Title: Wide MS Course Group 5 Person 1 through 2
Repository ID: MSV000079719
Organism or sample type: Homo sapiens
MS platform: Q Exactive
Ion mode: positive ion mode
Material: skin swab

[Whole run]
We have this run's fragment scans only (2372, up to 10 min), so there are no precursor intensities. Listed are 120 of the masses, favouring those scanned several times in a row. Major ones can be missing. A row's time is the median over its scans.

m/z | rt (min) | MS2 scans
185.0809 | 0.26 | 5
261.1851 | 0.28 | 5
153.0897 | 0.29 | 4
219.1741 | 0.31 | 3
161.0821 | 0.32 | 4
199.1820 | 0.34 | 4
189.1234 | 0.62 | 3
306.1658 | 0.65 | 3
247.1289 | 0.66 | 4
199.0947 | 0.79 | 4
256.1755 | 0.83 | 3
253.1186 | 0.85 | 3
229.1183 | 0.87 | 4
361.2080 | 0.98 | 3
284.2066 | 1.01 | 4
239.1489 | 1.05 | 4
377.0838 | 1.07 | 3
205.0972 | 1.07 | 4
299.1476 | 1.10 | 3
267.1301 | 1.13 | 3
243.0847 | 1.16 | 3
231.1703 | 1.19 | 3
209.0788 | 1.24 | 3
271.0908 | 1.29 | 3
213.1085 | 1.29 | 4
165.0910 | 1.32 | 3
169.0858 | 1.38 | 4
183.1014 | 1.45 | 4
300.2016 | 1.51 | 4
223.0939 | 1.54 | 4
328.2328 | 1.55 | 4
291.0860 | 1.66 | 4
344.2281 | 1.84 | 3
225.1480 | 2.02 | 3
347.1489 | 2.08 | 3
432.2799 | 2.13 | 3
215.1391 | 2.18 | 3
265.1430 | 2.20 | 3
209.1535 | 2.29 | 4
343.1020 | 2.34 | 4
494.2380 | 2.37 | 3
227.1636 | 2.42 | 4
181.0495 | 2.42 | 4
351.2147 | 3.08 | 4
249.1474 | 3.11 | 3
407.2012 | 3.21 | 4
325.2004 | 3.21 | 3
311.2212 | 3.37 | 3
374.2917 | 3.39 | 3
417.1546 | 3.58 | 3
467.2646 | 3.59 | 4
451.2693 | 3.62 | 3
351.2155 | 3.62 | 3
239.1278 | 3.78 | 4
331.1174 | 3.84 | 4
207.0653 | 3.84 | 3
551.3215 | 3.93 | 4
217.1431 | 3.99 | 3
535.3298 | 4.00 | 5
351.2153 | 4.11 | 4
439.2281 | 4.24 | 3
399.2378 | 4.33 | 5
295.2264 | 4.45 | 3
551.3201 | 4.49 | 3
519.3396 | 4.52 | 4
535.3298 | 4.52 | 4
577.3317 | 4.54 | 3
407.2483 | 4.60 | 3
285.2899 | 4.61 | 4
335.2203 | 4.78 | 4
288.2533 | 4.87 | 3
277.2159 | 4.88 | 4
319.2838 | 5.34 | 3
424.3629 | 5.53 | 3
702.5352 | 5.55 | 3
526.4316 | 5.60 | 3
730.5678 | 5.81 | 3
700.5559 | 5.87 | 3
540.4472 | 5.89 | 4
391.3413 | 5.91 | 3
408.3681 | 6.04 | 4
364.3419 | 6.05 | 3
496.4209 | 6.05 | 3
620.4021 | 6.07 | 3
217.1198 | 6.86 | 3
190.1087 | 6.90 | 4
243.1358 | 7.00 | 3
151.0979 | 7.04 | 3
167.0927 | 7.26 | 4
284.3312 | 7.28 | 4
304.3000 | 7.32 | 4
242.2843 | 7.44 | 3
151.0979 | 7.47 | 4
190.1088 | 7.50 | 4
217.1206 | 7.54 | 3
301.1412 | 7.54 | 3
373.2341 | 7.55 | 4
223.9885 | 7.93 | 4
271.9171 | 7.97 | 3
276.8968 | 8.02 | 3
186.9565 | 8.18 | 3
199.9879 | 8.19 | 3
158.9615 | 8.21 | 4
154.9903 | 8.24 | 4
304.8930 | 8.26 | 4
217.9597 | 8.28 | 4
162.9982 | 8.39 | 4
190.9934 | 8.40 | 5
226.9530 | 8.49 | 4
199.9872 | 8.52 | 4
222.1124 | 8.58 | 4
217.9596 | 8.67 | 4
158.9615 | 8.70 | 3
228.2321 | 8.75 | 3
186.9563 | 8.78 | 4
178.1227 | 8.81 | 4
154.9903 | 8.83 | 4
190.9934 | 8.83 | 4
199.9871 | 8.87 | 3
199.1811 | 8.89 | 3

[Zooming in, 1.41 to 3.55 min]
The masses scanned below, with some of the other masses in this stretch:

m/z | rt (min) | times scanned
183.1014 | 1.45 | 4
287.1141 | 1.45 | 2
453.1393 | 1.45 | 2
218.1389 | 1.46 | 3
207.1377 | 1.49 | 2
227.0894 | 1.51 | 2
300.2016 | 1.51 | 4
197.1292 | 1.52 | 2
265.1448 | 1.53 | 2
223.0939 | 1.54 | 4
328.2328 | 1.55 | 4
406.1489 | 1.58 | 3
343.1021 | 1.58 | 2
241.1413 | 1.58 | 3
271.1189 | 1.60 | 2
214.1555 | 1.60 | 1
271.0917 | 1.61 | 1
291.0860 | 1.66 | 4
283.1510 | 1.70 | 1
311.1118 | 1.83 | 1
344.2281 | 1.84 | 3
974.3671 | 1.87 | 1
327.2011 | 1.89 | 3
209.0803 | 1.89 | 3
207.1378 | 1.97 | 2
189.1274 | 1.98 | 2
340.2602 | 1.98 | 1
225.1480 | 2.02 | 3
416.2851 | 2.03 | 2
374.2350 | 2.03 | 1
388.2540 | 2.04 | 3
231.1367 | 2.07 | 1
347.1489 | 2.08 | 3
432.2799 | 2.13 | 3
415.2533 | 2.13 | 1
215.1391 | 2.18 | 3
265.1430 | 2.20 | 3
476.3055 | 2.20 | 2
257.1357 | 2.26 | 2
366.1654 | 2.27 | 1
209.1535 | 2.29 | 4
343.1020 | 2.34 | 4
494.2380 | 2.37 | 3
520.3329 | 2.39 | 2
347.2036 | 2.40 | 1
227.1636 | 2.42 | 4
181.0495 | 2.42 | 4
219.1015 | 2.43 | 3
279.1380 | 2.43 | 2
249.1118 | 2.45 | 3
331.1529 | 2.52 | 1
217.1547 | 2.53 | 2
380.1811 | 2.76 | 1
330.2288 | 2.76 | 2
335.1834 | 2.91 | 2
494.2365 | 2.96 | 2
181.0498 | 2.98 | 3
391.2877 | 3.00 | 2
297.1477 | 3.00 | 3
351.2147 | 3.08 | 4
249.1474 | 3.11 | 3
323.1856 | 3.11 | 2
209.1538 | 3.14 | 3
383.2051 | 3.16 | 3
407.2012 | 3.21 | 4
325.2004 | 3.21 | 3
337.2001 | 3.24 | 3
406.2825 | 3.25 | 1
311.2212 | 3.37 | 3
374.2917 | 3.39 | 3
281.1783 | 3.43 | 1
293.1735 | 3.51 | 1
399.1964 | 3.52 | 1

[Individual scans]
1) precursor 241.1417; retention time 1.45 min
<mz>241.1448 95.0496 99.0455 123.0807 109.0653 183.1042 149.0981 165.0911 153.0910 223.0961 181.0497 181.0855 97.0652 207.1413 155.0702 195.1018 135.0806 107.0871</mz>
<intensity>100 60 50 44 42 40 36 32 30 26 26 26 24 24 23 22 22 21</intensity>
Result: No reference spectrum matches. Formula: undetermined. Small ions: 135.0806 C9H11O+.

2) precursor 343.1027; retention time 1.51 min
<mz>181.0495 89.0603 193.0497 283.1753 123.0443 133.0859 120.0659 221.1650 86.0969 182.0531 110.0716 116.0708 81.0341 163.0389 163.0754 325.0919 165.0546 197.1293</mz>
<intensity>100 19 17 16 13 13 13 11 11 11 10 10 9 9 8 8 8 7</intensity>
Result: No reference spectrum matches. Tentative formulas, best first: C16H15N4O5+, score 0.09. Mass differences fit C6H10O5 to 181.0495. Small ions: 123.0443 C7H7O2+, 120.0659 C4H10NO3+, 116.0708 C5H10NO2+, 89.0603 C4H9O2+, 86.0969 C5H12N+. Often a marker: 89.0603 (polyethylene glycol unit); isomers are possible.

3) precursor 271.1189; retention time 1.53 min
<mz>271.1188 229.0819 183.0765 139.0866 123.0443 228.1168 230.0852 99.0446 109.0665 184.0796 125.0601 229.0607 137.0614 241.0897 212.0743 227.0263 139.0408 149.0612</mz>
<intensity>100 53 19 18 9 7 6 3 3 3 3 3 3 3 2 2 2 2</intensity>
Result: Best ion formula, uncertain: C13H19O6+. May be an in-source fragment.

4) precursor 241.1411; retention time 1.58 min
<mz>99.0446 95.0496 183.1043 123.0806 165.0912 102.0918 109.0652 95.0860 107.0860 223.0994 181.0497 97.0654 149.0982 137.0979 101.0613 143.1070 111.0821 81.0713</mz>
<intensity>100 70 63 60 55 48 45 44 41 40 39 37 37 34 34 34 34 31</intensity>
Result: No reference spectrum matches. Formula: undetermined. Small ions: 143.1070 C8H15O2+, 102.0918 C5H12NO+.

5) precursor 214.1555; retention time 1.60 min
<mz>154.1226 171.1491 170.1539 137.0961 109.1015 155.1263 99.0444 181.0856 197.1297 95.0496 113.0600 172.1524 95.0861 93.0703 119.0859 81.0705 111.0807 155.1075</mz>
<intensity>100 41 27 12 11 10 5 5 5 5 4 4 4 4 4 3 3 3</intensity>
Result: Assigned product ions: 171.1491 C9H19N2O+, 154.1226 C9H16NO+, 137.0961 C9H13O+, 109.1015 C8H13+, 99.0444 C5H7O2+, 95.0496 C6H7O+. Likely formula C10H19N3O2 ([M+H]+, ion C10H20N3O2+). Confidence 0.85.

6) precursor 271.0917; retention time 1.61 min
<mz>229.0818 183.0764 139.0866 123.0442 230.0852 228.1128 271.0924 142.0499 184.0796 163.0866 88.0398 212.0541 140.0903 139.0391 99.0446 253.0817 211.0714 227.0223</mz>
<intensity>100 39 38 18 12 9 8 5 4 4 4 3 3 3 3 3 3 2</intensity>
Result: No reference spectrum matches. Tentative formulas, best first: C11H15N2O6+, score 0.85. Top candidate: [M+H]+ of C11H14N2O6. If C11H15N2O6+: assigned ions: 229.0818 C9H13N2O5+, 183.0764 C8H11N2O3+. Mass differences fit C2H2O to 229.0818.

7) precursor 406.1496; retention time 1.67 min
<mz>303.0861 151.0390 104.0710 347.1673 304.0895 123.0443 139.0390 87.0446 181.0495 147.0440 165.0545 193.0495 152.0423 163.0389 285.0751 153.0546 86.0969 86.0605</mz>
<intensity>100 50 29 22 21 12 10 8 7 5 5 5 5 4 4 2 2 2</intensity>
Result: Fragments: 303.0861 C16H15O6+, 151.0390 C8H7O3+. Likely formula C20H23NO8 ([M+H]+, ion C20H24NO8+). Confidence 0.75.
Ranked candidates for C20H23NO8 [M+H]+: O=C(O)CCCNCc1c(O)cc(O)c2c1OC(c1ccc(O)c(O)c1)C(O)C2 (in silico) (0.14); not listed (0.86)

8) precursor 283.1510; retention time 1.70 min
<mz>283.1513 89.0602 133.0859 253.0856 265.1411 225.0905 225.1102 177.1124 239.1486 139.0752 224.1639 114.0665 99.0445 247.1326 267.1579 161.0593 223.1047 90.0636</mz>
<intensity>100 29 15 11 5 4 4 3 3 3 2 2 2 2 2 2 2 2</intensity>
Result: Best ion formula, uncertain: C13H24NaO5+. Confidence 0.53.

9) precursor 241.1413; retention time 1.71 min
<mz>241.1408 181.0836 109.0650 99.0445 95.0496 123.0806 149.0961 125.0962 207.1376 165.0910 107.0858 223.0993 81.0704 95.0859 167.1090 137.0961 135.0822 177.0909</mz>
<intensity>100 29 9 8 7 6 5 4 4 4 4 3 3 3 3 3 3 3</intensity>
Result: Assigned ions: 181.0836 C8H14NaO3+, 149.0961 C10H13O+, 123.0806 C8H11O+, 109.0650 C7H9O+, 99.0445 C5H7O2+, 95.0496 C6H7O+. Best ion formula, uncertain: C11H22NaO4+. Confidence 0.59.

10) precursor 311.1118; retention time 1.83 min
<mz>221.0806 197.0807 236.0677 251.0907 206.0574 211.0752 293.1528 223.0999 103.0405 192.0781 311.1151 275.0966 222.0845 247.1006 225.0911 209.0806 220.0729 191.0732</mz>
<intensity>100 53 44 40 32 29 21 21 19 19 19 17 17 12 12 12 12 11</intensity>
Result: Peaks explained: 221.0806 C12H13O4+, 197.0807 C10H13O4+. Best ion formula, uncertain: C15H19O7+. Confidence 0.51.

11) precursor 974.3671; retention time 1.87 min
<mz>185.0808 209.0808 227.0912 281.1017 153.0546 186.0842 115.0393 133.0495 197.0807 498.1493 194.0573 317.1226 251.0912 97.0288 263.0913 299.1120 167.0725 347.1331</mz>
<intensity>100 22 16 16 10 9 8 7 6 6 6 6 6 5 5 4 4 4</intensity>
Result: Fragment formulas: 281.1017 C14H17O6+, 227.0912 C11H15O5+, 209.0808 C11H13O4+, 185.0808 C9H13O4+. Best ion formula, uncertain: C40H64NO26+. Confidence 0.67.

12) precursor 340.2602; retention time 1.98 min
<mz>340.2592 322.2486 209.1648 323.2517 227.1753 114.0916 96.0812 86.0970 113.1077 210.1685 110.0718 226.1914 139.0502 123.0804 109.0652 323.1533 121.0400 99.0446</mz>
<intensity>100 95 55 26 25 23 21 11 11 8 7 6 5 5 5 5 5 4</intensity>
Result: Assigned product ions: 322.2486 C18H32N3O2+, 227.1753 C12H23N2O2+, 209.1648 C12H21N2O+, 114.0916 C6H12NO+. [M+H]+ of C18H33N3O3; best candidate, uncertain: O=C1CCCCCNC(=O)CCCCCNC(=O)CCCCCN1. Confidence 0.51.
Ranked candidates: O=C1CCCCCNC(=O)CCCCCNC(=O)CCCCCN1 as [M+H]+ (0.51); 6-[6-(6-aminohexanoylamino)hexanoylamino]hexanoic acid, NCCCCCC(=O)NCCCCCC(=O)NCCCCCC(=O)O as [M+H-H2O]+ (0.04); not listed (0.45)

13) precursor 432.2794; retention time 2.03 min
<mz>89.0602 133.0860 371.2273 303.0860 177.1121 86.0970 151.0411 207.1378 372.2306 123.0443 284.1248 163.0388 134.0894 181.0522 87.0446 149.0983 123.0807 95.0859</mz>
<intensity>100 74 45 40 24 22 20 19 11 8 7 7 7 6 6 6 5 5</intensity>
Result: Fragment formulas: 371.2273 C16H35O9+, 133.0860 C6H13O3+, 89.0602 C4H9O2+. The ion is C18H42NO10+. Confidence 0.98.

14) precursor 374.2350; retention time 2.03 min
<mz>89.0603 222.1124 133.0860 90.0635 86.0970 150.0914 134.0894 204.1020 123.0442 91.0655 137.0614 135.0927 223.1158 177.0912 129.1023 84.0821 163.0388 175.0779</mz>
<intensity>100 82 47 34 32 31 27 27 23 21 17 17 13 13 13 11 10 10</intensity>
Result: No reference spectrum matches. Tentative formulas, best first: C19H36NO4S+, score 0.09. Small ions: 150.0914 C9H12NO+, 133.0860 C6H13O3+, 123.0442 C7H7O2+, 89.0603 C4H9O2+, 86.0970 C5H12N+. Often a marker: 133.0860 (polyethylene glycol unit), 89.0603 (polyethylene glycol unit), 86.0970 (leucine or isoleucine immonium); isomers are possible.

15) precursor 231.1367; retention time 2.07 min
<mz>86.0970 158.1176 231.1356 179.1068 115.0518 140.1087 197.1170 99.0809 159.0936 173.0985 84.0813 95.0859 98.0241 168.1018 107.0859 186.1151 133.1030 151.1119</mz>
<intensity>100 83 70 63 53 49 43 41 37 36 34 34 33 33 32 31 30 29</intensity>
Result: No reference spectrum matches. Formula: undetermined. Mass differences fit CH3NO to 186.1151. Small ions: 107.0859 C8H11+, 99.0809 C6H11O+, 95.0859 C7H11+, 86.0970 C5H12N+, 84.0813 C5H10N+. Often a marker: 86.0970 (leucine or isoleucine immonium), 84.0813 (lysine or pipecolate immonium); isomers are possible.

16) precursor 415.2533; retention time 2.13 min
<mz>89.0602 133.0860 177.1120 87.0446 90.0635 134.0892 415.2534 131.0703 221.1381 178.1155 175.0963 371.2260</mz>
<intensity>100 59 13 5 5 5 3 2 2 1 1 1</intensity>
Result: Peaks explained: 133.0860 C6H13O3+, 89.0602 C4H9O2+. Formula C18H38O10, ion [M+H]+. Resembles Nonaethylene glycol (OCCOCCOCCOCCOCCOCCOCCOCCOCCO) but not peak for peak; possibly an isomer.

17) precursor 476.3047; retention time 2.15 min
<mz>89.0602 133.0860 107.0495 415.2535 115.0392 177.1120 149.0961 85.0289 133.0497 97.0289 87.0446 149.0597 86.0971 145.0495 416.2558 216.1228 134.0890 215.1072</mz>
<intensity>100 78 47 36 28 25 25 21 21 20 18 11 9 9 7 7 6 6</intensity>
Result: Peaks explained: 133.0860 C6H13O3+, 107.0495 C7H7O+, 89.0602 C4H9O2+. [M+NH4]+ of C20H42O11, probably decaethylene glycol, OCCOCCOCCOCCOCCOCCOCCOCCOCCOCCO. Confidence 0.83.
Ranked candidates for C20H42O11 [M+NH4]+: decaethylene glycol, OCCOCCOCCOCCOCCOCCOCCOCCOCCOCCO (0.83); not listed (0.17)

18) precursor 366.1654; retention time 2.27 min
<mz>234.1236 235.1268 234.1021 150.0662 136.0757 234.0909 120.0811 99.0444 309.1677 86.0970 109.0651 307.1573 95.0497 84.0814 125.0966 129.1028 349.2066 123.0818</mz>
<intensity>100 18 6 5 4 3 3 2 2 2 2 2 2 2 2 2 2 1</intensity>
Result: Best ion formula, uncertain: C17H24N3O6+. This spectrum alone may not be enough to confirm it. Confidence 0.61.

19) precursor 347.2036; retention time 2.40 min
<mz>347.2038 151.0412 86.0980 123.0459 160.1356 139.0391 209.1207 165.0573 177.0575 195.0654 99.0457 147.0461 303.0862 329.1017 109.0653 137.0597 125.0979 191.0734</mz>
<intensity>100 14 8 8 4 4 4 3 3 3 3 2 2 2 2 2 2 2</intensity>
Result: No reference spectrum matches. Formula: undetermined. Small ions: 139.0391 C7H7O3+, 109.0653 C7H9O+.

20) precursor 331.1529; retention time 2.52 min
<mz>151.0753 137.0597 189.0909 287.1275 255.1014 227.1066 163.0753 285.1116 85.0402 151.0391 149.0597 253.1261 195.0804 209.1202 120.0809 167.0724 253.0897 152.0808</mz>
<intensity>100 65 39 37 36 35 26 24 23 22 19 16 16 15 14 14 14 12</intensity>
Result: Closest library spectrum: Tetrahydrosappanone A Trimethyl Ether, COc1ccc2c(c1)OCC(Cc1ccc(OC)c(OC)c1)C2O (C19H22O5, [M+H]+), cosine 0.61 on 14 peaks; too weak to name it. Formula: undetermined. Mass differences fit C2H6O to 285.1116. Small ions: 120.0809 C8H10N+, 85.0402 C3H5N2O+.

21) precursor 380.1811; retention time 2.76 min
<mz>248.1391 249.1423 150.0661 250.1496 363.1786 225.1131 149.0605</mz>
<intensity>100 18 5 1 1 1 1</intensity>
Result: Assigned ions: 248.1391 C13H18N3O2+, 150.0661 C7H8N3O+. [M+H]+ of C18H25N3O6, probably CCCCCC(=O)Cc1cnc2ccn(C3OC(CO)C(O)C3O)c(=O)n12. Confidence 0.76. Class: Pyrimidine nucleosides.
Ranked candidates for C18H25N3O6 [M+H]+: CCCCCC(=O)Cc1cnc2ccn(C3OC(CO)C(O)C3O)c(=O)n12 (0.76); not listed (0.24)

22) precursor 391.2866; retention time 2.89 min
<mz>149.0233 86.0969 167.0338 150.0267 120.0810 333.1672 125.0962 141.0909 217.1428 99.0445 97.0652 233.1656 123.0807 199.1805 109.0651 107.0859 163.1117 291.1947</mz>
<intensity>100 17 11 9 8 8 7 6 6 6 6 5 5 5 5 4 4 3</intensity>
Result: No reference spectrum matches. Formula: undetermined. Small ions: 125.0962 C8H13O+, 120.0810 C8H10N+, 99.0445 C5H7O2+, 97.0652 C6H9O+, 86.0969 C5H12N+. Often a marker: 86.0969 (leucine or isoleucine immonium); isomers are possible.

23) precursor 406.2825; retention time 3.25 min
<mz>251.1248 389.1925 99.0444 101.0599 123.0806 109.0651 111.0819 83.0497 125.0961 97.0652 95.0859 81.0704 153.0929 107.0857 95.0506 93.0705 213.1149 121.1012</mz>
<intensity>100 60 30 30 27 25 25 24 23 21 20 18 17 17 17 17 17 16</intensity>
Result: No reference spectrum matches. Formula: undetermined. Small ions: 123.0806 C8H11O+, 109.0651 C7H9O+, 101.0599 C5H9O2+, 99.0444 C5H7O2+, 83.0497 C5H7O+.

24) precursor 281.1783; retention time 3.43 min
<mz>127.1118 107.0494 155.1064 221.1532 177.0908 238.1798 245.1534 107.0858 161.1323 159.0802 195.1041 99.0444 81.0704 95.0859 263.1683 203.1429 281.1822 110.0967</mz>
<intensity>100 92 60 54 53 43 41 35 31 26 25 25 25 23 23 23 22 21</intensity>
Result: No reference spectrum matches. Formula: undetermined. Mass differences fit H2O to 263.1683. Small ions: 161.1323 C12H17+, 110.0967 C7H12N+, 107.0858 C8H11+, 95.0859 C7H11+, 81.0704 C6H9+.

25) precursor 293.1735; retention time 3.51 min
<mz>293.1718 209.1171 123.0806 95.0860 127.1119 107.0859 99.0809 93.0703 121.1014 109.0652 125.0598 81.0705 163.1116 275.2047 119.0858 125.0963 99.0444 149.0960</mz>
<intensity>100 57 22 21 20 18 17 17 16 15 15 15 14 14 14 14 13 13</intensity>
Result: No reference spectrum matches. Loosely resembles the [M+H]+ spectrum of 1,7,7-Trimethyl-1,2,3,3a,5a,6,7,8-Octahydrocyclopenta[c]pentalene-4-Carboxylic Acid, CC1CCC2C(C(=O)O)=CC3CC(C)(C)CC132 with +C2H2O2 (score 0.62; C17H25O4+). Tentative formulas, best first: C17H25O4+, score 0.45. Small ions: 127.1119 C8H15O+, 123.0806 C8H11O+, 107.0859 C8H11+, 99.0809 C6H11O+, 95.0860 C7H11+.

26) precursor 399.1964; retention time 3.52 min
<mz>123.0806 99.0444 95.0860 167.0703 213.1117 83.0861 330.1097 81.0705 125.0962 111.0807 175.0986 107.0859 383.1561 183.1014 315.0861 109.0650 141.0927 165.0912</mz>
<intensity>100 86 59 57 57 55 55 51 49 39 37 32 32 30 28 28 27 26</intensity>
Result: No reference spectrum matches. Tentative formulas, best first: C15H31N2O10+, score 0.41. Small ions: 123.0806 C8H11O+, 99.0444 C5H7O2+, 95.0860 C7H11+, 83.0861 C6H11+, 81.0705 C6H9+.

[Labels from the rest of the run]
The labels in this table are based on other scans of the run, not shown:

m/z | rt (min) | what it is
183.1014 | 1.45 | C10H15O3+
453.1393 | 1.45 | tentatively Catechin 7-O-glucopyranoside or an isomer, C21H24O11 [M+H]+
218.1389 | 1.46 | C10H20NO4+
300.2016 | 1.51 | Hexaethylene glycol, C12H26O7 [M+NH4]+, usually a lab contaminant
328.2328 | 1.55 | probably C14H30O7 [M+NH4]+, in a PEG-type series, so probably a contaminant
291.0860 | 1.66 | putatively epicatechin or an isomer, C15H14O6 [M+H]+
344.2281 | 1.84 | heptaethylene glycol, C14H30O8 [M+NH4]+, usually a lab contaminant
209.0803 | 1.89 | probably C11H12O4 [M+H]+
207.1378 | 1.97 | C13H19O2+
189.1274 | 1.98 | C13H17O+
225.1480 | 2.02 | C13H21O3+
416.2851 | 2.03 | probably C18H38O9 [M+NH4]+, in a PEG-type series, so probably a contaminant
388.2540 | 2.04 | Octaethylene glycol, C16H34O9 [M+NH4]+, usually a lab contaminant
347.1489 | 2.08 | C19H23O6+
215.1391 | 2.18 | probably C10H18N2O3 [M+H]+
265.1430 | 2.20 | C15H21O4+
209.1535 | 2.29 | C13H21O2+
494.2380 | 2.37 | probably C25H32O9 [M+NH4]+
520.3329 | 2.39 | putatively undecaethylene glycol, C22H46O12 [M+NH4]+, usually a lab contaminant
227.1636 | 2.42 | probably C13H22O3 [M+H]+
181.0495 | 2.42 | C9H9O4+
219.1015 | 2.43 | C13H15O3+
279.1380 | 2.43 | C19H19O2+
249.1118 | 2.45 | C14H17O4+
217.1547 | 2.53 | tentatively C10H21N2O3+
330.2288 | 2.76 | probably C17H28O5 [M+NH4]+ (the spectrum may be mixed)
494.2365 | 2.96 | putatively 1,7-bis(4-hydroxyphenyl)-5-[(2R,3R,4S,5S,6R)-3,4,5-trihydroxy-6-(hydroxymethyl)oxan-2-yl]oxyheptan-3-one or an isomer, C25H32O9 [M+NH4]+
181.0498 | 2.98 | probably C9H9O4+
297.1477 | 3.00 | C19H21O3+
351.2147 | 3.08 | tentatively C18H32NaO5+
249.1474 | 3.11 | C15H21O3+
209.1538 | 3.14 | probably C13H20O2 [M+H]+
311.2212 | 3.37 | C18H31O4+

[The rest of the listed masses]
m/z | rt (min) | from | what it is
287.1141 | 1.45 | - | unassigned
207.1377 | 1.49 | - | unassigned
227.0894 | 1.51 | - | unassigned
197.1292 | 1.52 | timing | probably [M+H-NH3]+ of the molecule that gives 214.1555 (C10H19N3O2)
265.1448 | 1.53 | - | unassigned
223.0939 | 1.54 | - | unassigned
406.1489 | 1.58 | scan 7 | probably C20H23NO8 [M+H]+
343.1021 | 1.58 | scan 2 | unassigned
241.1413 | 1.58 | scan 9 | tentatively C11H22NaO4+
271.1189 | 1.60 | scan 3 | tentatively C13H19O6+
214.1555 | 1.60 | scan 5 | probably C10H19N3O2 [M+H]+
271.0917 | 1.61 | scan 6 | unassigned
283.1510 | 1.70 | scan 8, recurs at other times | tentatively C13H24NaO5+ (perhaps background, or a peak's tail)
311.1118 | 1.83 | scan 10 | tentatively C15H19O7+
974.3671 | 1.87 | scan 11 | tentatively C40H64NO26+
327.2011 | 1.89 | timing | probably [M+H]+ of the molecule that gives 344.2281 (heptaethylene glycol), usually a lab contaminant
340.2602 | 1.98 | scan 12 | tentatively O=C1CCCCCNC(=O)CCCCCNC(=O)CCCCCN1, C18H33N3O3 [M+H]+, usually a lab contaminant
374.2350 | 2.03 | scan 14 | unassigned
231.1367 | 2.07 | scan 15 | unassigned
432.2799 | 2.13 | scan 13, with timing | probably [M+NH4]+ of the molecule that gives 415.2533 (tentatively Nonaethylene glycol or an isomer), usually a lab contaminant
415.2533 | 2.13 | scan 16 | tentatively Nonaethylene glycol or an isomer, C18H38O10 [M+H]+, usually a lab contaminant
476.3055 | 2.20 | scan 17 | likely decaethylene glycol, C20H42O11 [M+NH4]+, usually a lab contaminant
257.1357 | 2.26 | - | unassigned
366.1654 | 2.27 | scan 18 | tentatively C17H24N3O6+
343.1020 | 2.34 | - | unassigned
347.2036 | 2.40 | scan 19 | unassigned
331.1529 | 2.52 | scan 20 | unassigned
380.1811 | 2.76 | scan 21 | likely CCCCCC(=O)Cc1cnc2ccn(C3OC(CO)C(O)C3O)c(=O)n12, C18H25N3O6 [M+H]+
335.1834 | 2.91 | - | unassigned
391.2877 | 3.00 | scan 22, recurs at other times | unassigned (perhaps background, or a peak's tail)
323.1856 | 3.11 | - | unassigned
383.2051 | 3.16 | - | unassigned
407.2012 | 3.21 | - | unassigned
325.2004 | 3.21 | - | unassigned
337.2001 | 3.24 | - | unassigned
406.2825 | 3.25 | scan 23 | unassigned
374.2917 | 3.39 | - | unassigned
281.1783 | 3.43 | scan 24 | unassigned
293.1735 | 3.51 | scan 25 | unassigned
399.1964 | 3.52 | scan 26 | unassigned

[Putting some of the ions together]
- At 1.60 min, 2 masses probably come from one molecule, C10H19N3O2: 214.1555 [M+H]+ and 197.1292 [M+H-NH3]+.
- At 1.84 min, 2 masses probably come from one molecule, heptaethylene glycol (C14H30O8), usually a lab contaminant: 344.2281 [M+NH4]+ and 327.2011 [M+H]+.
- At 2.13 min, 2 masses probably come from one molecule, tentatively Nonaethylene glycol or an isomer (C18H38O10), usually a lab contaminant: 415.2533 [M+H]+ and 432.2799 [M+NH4]+.